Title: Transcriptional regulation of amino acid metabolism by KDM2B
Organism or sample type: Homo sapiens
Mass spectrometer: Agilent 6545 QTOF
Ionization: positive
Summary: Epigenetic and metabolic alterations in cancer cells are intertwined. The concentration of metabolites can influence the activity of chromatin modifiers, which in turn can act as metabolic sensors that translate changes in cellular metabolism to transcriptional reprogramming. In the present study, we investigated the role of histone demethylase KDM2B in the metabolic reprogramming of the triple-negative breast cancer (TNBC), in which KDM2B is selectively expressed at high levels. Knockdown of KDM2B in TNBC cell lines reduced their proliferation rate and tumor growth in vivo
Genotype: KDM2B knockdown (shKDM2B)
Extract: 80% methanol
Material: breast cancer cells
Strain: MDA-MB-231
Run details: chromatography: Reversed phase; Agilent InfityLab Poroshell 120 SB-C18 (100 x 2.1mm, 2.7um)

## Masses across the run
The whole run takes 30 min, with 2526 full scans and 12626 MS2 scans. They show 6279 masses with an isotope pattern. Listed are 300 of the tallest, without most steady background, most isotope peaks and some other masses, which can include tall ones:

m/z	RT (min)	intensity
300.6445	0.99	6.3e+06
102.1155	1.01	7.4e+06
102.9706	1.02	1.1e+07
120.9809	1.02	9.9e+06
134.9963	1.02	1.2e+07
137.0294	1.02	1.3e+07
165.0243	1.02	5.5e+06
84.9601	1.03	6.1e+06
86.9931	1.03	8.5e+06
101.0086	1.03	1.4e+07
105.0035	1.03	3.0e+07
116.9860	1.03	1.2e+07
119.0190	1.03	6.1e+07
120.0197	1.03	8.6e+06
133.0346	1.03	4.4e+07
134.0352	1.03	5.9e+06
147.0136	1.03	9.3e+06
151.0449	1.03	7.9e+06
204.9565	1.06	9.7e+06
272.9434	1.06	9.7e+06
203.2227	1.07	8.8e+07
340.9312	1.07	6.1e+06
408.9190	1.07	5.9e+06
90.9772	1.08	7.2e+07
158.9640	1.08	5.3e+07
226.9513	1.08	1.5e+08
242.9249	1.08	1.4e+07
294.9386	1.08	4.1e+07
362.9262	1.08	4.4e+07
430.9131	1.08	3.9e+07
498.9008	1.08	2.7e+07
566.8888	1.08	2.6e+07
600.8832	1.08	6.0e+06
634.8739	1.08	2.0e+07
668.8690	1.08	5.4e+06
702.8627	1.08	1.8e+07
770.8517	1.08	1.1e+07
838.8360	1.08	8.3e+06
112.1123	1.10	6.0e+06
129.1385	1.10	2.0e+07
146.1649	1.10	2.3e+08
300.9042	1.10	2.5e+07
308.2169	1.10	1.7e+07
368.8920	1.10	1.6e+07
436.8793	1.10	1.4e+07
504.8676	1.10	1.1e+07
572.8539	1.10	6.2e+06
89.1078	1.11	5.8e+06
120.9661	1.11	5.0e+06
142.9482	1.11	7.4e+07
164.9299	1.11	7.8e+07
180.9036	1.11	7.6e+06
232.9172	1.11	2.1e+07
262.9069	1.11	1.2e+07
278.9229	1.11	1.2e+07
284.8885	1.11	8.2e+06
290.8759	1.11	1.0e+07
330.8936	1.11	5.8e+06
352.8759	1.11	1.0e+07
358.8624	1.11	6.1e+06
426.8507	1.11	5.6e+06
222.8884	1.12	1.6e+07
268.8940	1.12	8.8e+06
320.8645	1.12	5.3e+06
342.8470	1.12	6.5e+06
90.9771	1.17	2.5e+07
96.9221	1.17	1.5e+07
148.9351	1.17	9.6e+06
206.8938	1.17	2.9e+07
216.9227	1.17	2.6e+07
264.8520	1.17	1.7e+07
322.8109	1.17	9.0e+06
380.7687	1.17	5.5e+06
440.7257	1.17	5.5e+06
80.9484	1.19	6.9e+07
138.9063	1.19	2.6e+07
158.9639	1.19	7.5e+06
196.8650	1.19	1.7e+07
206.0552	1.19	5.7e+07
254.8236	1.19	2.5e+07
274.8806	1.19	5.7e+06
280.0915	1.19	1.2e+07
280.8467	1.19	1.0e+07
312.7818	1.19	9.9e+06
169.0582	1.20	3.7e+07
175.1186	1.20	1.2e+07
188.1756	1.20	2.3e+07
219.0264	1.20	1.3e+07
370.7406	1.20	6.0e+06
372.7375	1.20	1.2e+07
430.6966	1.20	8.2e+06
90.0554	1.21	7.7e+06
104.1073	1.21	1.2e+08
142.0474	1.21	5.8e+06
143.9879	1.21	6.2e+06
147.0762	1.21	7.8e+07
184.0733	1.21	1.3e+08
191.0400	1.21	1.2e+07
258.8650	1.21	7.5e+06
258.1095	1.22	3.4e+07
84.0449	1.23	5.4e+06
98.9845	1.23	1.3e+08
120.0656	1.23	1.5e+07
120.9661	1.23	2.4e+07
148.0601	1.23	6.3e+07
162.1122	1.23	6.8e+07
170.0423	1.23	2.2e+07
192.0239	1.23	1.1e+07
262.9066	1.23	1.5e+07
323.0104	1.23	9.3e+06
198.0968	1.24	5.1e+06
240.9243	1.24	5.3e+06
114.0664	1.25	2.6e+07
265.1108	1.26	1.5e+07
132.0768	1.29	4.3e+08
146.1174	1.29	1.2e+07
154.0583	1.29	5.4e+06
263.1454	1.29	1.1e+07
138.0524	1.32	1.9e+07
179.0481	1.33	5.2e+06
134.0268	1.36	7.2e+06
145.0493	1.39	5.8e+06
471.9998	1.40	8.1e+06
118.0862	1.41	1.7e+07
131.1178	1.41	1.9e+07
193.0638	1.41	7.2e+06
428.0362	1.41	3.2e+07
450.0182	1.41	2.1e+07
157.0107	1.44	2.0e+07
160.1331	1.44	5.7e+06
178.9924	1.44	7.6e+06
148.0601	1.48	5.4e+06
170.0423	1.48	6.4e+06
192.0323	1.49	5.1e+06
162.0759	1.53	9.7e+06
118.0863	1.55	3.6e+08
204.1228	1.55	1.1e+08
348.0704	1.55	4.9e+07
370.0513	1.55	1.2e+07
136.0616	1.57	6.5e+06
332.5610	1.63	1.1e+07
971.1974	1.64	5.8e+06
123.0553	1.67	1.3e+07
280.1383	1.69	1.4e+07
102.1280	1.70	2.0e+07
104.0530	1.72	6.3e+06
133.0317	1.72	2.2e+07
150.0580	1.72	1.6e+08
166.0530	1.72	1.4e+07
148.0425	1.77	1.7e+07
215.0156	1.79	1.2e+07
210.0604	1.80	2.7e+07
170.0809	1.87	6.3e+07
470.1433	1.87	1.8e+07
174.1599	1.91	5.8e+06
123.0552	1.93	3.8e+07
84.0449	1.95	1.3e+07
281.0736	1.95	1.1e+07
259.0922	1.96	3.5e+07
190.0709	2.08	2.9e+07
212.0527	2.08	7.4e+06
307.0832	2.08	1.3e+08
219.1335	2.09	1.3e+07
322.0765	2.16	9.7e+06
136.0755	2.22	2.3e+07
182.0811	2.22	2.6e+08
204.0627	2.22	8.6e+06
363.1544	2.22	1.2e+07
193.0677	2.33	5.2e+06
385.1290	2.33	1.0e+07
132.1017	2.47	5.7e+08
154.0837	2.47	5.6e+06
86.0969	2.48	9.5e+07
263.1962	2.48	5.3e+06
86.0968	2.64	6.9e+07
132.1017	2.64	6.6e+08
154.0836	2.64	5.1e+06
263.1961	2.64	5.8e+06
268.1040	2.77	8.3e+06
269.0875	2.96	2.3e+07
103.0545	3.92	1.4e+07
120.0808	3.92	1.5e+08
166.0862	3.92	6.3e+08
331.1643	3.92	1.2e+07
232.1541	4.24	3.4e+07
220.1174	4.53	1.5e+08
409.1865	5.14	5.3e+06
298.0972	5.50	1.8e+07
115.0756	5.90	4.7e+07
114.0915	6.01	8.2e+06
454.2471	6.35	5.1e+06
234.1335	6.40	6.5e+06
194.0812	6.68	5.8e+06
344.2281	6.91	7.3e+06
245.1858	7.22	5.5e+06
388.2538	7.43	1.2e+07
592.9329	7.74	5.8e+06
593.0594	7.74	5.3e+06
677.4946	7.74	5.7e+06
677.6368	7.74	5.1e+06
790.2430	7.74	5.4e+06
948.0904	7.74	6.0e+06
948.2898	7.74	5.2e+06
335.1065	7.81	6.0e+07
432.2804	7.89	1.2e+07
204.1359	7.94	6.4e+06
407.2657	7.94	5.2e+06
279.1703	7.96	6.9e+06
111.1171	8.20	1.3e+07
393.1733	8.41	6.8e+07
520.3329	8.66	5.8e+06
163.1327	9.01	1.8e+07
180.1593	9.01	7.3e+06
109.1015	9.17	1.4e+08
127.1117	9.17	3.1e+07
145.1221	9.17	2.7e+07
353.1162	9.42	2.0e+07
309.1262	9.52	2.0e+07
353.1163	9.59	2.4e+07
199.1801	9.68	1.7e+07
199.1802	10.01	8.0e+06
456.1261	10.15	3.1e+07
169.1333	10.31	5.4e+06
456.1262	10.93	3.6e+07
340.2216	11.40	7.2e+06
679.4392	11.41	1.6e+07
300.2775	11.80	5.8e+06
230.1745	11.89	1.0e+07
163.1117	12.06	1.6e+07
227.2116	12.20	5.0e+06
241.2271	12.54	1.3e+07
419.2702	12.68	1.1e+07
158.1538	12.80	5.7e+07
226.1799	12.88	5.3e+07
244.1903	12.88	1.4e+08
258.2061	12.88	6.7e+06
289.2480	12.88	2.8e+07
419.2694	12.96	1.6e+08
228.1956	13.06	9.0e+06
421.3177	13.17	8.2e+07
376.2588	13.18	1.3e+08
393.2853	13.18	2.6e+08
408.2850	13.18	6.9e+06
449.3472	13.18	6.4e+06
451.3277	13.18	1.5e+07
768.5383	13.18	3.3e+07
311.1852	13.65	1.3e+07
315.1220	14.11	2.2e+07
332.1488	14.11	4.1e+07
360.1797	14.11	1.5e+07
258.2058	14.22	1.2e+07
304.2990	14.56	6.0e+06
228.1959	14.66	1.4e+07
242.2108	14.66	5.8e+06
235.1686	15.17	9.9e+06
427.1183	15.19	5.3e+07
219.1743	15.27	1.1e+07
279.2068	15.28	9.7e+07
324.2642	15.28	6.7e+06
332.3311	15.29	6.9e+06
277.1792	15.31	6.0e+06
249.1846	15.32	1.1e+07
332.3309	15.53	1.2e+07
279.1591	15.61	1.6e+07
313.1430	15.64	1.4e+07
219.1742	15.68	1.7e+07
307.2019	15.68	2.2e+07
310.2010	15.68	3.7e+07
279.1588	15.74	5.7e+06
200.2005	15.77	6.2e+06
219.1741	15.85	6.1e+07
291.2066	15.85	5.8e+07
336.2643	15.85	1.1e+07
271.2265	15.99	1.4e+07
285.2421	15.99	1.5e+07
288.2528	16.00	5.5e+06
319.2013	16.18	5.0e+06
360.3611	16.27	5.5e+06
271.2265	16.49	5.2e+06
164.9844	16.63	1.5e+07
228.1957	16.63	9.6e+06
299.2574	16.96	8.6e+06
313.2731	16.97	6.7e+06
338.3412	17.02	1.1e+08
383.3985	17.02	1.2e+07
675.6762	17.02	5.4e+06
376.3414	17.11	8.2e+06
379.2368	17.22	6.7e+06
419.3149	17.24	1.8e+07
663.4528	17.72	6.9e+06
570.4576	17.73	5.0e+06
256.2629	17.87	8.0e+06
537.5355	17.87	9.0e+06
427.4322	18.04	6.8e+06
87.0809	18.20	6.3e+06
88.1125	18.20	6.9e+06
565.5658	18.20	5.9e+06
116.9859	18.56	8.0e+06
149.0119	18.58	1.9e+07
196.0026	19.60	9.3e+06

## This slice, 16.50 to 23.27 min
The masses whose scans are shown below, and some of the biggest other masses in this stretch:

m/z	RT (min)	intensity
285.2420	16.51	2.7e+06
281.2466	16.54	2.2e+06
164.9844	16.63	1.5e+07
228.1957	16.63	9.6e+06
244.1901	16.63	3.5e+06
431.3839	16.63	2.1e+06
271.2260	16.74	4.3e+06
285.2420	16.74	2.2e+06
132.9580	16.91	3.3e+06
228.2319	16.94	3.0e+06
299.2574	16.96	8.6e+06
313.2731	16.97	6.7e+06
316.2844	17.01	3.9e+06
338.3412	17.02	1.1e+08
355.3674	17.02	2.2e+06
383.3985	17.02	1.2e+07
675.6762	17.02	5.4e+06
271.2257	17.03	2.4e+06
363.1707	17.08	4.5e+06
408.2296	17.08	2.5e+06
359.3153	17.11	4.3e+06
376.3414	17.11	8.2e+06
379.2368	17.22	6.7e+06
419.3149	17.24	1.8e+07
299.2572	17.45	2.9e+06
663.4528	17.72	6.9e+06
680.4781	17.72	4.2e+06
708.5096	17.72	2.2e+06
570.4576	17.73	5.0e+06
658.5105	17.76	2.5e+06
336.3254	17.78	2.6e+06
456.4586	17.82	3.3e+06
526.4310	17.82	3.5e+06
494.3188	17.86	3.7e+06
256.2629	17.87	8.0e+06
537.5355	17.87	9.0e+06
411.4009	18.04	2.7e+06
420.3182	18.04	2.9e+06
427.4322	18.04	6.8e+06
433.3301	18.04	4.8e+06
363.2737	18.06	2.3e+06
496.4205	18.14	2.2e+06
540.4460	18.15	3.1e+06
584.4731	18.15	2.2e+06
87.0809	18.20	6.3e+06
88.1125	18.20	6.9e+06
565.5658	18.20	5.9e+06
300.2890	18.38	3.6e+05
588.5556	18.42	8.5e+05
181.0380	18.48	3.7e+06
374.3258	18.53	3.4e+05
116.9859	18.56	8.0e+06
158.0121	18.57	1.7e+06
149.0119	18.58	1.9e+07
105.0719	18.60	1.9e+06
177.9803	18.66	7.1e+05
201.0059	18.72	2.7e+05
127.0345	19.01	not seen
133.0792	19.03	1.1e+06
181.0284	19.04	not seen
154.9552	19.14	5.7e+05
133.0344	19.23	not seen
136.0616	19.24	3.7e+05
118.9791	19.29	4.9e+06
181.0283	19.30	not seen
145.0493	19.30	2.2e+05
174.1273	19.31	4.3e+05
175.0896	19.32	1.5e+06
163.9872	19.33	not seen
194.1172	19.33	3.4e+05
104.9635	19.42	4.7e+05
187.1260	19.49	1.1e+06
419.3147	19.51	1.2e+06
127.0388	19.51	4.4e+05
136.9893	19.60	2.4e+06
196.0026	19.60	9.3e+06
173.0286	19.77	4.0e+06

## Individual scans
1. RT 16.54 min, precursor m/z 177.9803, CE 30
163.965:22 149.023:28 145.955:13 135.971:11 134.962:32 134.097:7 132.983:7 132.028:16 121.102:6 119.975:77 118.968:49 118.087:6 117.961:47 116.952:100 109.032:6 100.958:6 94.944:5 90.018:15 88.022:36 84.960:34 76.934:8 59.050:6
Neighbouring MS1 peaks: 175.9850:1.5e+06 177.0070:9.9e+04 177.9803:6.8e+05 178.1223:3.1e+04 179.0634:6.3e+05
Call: Likely inorganic or metal-containing ion.

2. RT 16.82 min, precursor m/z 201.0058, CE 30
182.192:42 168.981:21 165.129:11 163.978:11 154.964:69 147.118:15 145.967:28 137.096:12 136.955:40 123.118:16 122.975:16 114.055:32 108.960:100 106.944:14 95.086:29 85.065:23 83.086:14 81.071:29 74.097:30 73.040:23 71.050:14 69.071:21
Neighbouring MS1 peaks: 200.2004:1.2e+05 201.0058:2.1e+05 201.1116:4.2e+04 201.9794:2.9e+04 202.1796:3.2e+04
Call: Likely metal adduct ion.

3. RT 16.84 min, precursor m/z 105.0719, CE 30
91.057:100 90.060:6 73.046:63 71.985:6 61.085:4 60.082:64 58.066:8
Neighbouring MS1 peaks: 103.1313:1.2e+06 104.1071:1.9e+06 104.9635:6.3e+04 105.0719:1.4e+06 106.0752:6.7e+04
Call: Neutral losses: CH4O to 73.046.

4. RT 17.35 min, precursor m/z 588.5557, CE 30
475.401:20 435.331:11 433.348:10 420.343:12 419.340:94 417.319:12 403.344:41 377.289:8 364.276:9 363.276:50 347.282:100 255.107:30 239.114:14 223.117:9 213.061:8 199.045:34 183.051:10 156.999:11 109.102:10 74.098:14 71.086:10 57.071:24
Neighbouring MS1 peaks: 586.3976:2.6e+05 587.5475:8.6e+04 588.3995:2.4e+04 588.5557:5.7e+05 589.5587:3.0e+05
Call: By mass alone: 71.086 C5H11+.

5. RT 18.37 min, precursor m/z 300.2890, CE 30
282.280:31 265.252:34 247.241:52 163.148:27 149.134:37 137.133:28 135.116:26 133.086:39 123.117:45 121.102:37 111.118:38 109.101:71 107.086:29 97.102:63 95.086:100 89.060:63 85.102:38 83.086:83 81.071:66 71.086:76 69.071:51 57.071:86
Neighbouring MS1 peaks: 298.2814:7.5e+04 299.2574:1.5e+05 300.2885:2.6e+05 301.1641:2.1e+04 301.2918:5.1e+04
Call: Peaks explained: 95.086 C7H11+, 83.086 C6H11+, 57.071 C4H9+. The ion is C18H38NO2+. Class: Fatty Acyls.
Candidates for C18H37NO2 [M+H]+, with the chance of each:
- 6-hydroxyoctadecanamide, CCCCCCCCCCCCC(O)CCCCC(N)=O, p=0.05
- 7-hydroxyoctadecanamide, CCCCCCCCCCCC(O)CCCCCC(N)=O, p=0.04
- 3-hydroxyoctadecanamide, CCCCCCCCCCCCCCCC(O)CC(N)=O (in silico), p=0.04
- 4-hydroxyoctadecanamide, CCCCCCCCCCCCCCC(O)CCC(N)=O, p=0.03
- other, p=0.84

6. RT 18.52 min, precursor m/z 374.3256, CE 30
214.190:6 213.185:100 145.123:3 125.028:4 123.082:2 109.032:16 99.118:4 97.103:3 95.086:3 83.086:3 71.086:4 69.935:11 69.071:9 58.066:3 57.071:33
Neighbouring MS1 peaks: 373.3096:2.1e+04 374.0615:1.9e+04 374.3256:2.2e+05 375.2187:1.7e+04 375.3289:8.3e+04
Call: Peaks explained: 213.185 C13H25O2+, 57.071 C4H9+. Ion C21H44NO4+, likely [M+NH4]+ of C21H40O4; structure open. Class: Fatty Acyls.
Candidates for C21H40O4 [M+NH4]+, with the chance of each:
- CCCCC(CC)C(=O)OCC(C)(C)COC(=O)C(CC)CCCC, p=0.24
- 1-(2-ethylhexanoyloxy)pentyl 2-ethylhexanoate, CCCCC(OC(=O)C(CC)CCCC)OC(=O)C(CC)CCCC, p=0.05
- CCCC(CCC)C(=O)OCC(C)(C)COC(=O)C(CCC)CCC (in silico), p=0.03
- other, p=0.68

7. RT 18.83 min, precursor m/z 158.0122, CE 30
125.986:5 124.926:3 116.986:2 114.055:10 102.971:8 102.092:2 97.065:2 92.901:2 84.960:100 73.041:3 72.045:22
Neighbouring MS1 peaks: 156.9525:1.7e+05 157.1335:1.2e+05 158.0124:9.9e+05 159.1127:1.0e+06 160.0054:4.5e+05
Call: Unknown.

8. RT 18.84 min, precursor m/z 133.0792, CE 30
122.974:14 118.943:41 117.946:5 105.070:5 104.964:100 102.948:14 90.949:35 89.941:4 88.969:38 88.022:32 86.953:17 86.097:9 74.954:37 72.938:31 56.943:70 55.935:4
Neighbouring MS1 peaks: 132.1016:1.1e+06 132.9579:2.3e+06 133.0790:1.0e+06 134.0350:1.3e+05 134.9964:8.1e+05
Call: Likely inorganic or metal-containing ion. The spectrum may be mixed.

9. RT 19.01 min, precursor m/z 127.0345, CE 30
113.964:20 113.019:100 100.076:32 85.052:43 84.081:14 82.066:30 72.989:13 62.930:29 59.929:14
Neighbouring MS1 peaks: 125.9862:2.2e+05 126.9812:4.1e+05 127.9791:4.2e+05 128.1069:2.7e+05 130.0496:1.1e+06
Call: No annotation.

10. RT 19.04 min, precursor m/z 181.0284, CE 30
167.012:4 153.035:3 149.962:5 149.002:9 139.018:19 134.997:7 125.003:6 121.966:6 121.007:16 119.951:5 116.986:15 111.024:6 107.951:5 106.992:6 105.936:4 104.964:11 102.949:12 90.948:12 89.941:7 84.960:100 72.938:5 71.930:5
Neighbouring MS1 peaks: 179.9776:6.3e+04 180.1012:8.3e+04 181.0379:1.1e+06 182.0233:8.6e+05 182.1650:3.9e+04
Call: Likely inorganic or metal-containing ion.

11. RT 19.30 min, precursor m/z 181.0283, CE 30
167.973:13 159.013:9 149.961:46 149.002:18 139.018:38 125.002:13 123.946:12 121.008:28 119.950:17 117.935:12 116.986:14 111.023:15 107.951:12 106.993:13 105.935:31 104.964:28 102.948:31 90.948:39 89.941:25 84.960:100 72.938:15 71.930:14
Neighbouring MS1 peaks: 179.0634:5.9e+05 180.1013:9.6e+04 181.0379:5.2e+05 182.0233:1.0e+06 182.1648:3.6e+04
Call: Likely inorganic or metal-containing ion.

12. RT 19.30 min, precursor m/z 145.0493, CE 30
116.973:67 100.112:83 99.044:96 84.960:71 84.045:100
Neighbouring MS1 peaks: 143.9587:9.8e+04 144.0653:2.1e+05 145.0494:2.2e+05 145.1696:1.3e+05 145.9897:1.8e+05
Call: The ion is C6H9O4+. May be an in-source fragment. Much of the strong signal is not assigned to this ion.

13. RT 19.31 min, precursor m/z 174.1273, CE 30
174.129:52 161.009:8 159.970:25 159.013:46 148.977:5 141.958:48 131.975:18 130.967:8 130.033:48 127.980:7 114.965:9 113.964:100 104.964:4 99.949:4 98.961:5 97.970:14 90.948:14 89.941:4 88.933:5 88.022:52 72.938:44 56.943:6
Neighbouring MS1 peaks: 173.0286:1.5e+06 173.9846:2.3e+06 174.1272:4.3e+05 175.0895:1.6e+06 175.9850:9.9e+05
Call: Tentative composition C12H16N+. May be an in-source fragment. Much of the strong signal is not assigned to this ion. The spectrum may be mixed.

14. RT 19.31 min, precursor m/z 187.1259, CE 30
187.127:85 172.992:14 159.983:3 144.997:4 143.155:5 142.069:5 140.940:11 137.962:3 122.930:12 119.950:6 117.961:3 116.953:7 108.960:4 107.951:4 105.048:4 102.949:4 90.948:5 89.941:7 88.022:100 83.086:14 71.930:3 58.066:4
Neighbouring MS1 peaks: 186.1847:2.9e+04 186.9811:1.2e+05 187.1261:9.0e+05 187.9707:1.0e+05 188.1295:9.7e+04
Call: Ion C9H19N2S+, likely [M+H]+ of C9H18N2S; structure open.
Candidates for C9H18N2S [M+H]+, with the chance of each:
- 3-cyclohexyl-1,1-dimethylthiourea, CN(C)C(=S)NC1CCCCC1, p=0.45
- other, p=0.55

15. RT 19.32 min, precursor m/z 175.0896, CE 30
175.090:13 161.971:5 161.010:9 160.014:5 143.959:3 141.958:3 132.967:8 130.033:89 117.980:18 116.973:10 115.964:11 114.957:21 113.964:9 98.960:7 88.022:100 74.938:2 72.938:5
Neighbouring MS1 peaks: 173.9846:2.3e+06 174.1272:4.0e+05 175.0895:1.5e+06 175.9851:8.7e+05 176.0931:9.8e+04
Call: Assigned product ions: 130.033 C5H8NOS+, 88.022 C3H6NS+. Ion C7H15N2OS+, likely [M+H]+ of C7H14N2OS; structure open.
Candidates for C7H14N2OS [M+H]+, with the chance of each:
- N,N-dimethylmorpholine-4-carbothioamide, CN(C)C(=S)N1CCOCC1, p=0.35
- other, p=0.65

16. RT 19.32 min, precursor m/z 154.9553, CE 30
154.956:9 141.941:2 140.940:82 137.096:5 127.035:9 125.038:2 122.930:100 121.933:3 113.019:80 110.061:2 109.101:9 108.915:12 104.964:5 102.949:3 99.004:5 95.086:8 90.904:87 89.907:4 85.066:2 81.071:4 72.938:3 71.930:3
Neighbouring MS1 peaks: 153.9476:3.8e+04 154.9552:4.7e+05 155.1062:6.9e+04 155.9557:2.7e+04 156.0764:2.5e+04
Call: Neutral losses: CH4O to 122.930, C2H6O to 108.915.

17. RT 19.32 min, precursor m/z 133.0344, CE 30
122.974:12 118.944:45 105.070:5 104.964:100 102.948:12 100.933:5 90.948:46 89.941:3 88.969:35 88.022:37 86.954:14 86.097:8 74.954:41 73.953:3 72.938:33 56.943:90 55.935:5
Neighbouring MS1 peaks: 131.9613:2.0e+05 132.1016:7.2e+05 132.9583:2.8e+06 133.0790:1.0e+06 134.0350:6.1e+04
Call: Likely inorganic or metal-containing ion.

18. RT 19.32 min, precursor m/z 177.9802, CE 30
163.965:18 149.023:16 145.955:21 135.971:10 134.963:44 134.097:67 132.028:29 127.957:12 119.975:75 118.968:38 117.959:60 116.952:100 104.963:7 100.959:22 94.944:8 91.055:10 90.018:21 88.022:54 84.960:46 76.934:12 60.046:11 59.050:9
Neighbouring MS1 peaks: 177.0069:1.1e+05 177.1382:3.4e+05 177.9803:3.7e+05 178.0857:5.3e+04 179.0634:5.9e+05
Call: Likely inorganic or metal-containing ion.

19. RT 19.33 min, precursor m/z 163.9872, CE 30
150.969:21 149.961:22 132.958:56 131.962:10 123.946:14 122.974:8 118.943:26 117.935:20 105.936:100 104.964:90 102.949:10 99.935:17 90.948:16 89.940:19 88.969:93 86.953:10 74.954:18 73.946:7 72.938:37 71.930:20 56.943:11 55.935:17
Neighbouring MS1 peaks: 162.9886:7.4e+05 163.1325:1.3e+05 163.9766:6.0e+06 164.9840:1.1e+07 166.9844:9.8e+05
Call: Likely inorganic or metal-containing ion.

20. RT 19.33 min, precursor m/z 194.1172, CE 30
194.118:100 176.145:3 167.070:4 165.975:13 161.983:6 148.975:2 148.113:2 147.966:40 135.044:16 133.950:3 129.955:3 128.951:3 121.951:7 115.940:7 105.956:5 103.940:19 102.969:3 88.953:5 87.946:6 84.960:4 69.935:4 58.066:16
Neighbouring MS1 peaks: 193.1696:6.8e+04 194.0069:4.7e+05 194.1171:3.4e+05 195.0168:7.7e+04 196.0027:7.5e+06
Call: Tentative composition C11H16NO2+. A better scan would help confirm this. The spectrum may be mixed.

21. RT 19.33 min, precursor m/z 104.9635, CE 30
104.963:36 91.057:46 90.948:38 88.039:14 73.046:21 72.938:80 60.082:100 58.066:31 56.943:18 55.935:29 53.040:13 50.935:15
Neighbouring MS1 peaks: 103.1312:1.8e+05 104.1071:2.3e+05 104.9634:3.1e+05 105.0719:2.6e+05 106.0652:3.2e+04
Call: Reads as iron adduct ion (FeCH5O2+).

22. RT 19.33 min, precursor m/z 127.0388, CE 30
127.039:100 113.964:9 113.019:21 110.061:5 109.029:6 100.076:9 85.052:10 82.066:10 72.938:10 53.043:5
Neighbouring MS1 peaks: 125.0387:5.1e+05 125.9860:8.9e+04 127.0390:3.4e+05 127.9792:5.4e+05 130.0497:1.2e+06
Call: Tentative composition C6H7O3+.

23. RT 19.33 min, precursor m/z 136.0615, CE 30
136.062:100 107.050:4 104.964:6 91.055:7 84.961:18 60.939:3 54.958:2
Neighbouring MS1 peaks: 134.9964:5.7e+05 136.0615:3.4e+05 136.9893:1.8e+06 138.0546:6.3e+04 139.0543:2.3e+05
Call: Tentative composition C5H6N5+. A better scan would help confirm this.

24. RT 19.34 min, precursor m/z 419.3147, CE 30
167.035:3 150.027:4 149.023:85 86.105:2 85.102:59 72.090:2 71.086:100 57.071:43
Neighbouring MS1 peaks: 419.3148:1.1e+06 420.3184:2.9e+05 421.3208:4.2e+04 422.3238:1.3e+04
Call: By mass alone: 85.102 C6H13+, 71.086 C5H11+.

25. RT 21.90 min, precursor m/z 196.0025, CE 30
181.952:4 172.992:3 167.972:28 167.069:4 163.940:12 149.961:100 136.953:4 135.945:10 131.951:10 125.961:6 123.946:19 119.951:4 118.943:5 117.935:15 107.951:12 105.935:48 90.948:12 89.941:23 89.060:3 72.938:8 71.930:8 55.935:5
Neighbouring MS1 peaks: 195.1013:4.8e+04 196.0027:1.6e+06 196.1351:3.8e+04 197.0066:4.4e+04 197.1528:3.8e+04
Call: Likely inorganic or metal-containing ion.

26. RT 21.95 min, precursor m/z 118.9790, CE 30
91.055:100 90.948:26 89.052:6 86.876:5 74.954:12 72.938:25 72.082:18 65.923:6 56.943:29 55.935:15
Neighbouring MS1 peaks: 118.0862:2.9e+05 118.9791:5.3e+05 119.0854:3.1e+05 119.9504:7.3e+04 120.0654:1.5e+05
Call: Likely inorganic or metal-containing ion.

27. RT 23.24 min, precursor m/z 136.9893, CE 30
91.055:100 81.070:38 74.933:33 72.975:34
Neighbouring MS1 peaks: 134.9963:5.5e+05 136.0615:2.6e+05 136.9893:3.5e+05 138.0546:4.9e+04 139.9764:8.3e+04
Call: Likely inorganic or metal-containing ion. A better scan would help confirm this.

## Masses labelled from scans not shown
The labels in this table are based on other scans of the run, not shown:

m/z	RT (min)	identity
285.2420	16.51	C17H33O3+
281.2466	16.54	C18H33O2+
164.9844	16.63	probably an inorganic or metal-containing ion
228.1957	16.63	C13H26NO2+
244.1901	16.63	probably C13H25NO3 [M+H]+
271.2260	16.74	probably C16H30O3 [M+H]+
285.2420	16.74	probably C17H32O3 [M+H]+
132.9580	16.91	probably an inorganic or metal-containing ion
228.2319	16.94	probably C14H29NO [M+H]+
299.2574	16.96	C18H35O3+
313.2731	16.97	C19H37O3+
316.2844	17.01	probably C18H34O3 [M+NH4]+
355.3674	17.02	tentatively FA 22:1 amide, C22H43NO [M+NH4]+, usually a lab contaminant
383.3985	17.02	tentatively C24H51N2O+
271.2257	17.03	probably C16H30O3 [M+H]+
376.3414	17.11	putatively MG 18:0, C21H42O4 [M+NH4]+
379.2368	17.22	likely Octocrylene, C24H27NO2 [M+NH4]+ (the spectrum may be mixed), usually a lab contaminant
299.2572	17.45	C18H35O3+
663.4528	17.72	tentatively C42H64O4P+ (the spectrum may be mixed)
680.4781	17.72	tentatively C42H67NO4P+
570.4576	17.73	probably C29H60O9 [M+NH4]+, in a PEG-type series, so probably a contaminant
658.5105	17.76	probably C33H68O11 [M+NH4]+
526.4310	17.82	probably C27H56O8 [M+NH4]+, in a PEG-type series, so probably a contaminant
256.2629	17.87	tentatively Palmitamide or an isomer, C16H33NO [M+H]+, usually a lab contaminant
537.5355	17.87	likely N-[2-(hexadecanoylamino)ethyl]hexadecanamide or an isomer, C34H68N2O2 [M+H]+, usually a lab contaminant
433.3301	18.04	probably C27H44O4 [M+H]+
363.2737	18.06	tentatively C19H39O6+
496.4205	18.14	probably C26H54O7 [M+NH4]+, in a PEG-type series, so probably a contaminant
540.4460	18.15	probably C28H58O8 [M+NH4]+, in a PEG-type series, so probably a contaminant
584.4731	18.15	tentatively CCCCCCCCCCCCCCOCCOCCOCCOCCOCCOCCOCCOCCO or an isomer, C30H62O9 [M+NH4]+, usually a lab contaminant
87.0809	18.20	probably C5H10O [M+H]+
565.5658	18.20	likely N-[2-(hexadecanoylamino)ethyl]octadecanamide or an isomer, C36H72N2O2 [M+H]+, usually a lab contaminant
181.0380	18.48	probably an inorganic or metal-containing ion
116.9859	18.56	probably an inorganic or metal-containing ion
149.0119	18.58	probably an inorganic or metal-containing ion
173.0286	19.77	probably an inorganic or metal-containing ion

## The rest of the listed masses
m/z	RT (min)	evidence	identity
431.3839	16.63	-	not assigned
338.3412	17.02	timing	probably [M+H]+ of the molecule that gives 355.3674 (tentatively FA 22:1 amide), usually a lab contaminant
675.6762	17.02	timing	probably [2M+H]+ of the molecule that gives 355.3674 (tentatively FA 22:1 amide), usually a lab contaminant
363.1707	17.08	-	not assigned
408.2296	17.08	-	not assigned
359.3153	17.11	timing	probably [M+H]+ of the molecule that gives 376.3414 (putatively MG 18:0)
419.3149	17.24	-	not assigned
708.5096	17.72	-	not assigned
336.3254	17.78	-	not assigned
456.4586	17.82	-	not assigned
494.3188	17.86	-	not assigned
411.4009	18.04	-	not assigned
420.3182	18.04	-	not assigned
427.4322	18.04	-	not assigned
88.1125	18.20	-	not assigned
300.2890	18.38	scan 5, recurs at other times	C18H38NO2+ (perhaps background, or a peak's tail)
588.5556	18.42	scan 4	not assigned
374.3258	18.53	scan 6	probably C21H40O4 [M+NH4]+
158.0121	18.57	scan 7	not assigned
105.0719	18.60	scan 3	not assigned
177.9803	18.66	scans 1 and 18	probably an inorganic or metal-containing ion
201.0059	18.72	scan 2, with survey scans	probably an isotope peak of 199.0108
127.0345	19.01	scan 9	not assigned
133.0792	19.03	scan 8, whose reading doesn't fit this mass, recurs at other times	not assigned (perhaps background, or a peak's tail)
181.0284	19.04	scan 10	probably an inorganic or metal-containing ion (not in the survey scan, so doubtful)
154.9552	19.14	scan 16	not assigned
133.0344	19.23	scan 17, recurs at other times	probably an inorganic or metal-containing ion (not in the survey scan, so doubtful) (perhaps background, or a peak's tail)
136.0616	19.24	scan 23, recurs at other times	tentatively C5H6N5+ (perhaps background, or a peak's tail)
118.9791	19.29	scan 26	probably an inorganic or metal-containing ion
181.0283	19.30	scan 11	probably an inorganic or metal-containing ion (not in the survey scan, so doubtful)
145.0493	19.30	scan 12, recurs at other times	probably C6H9O4+ (the spectrum may be mixed) (perhaps background, or a peak's tail)
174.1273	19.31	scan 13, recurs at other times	tentatively C12H16N+ (the spectrum may be mixed) (perhaps background, or a peak's tail)
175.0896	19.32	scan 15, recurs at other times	probably C7H14N2OS [M+H]+ (perhaps background, or a peak's tail)
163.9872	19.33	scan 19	probably an inorganic or metal-containing ion (not in the survey scan, so doubtful)
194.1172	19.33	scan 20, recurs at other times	tentatively C11H16NO2+ (the spectrum may be mixed) (perhaps background, or a peak's tail)
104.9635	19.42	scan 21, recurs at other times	probably an iron adduct ion (perhaps background, or a peak's tail)
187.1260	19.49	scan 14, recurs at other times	probably C9H18N2S [M+H]+ (perhaps background, or a peak's tail)
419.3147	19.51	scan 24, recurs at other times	not assigned (perhaps background, or a peak's tail)
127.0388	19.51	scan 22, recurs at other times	tentatively C6H7O3+ (perhaps background, or a peak's tail)
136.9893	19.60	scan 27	probably an inorganic or metal-containing ion
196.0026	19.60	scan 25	probably an inorganic or metal-containing ion

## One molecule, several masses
- At 17.02 min, 3 masses probably come from one molecule, tentatively FA 22:1 amide (C22H43NO), usually a lab contaminant: 355.3674 [M+NH4]+, 338.3412 [M+H]+ and 675.6762 [2M+H]+.
- At 17.11 min, 2 masses probably come from one molecule, putatively MG 18:0 (C21H42O4): 376.3414 [M+NH4]+ and 359.3153 [M+H]+.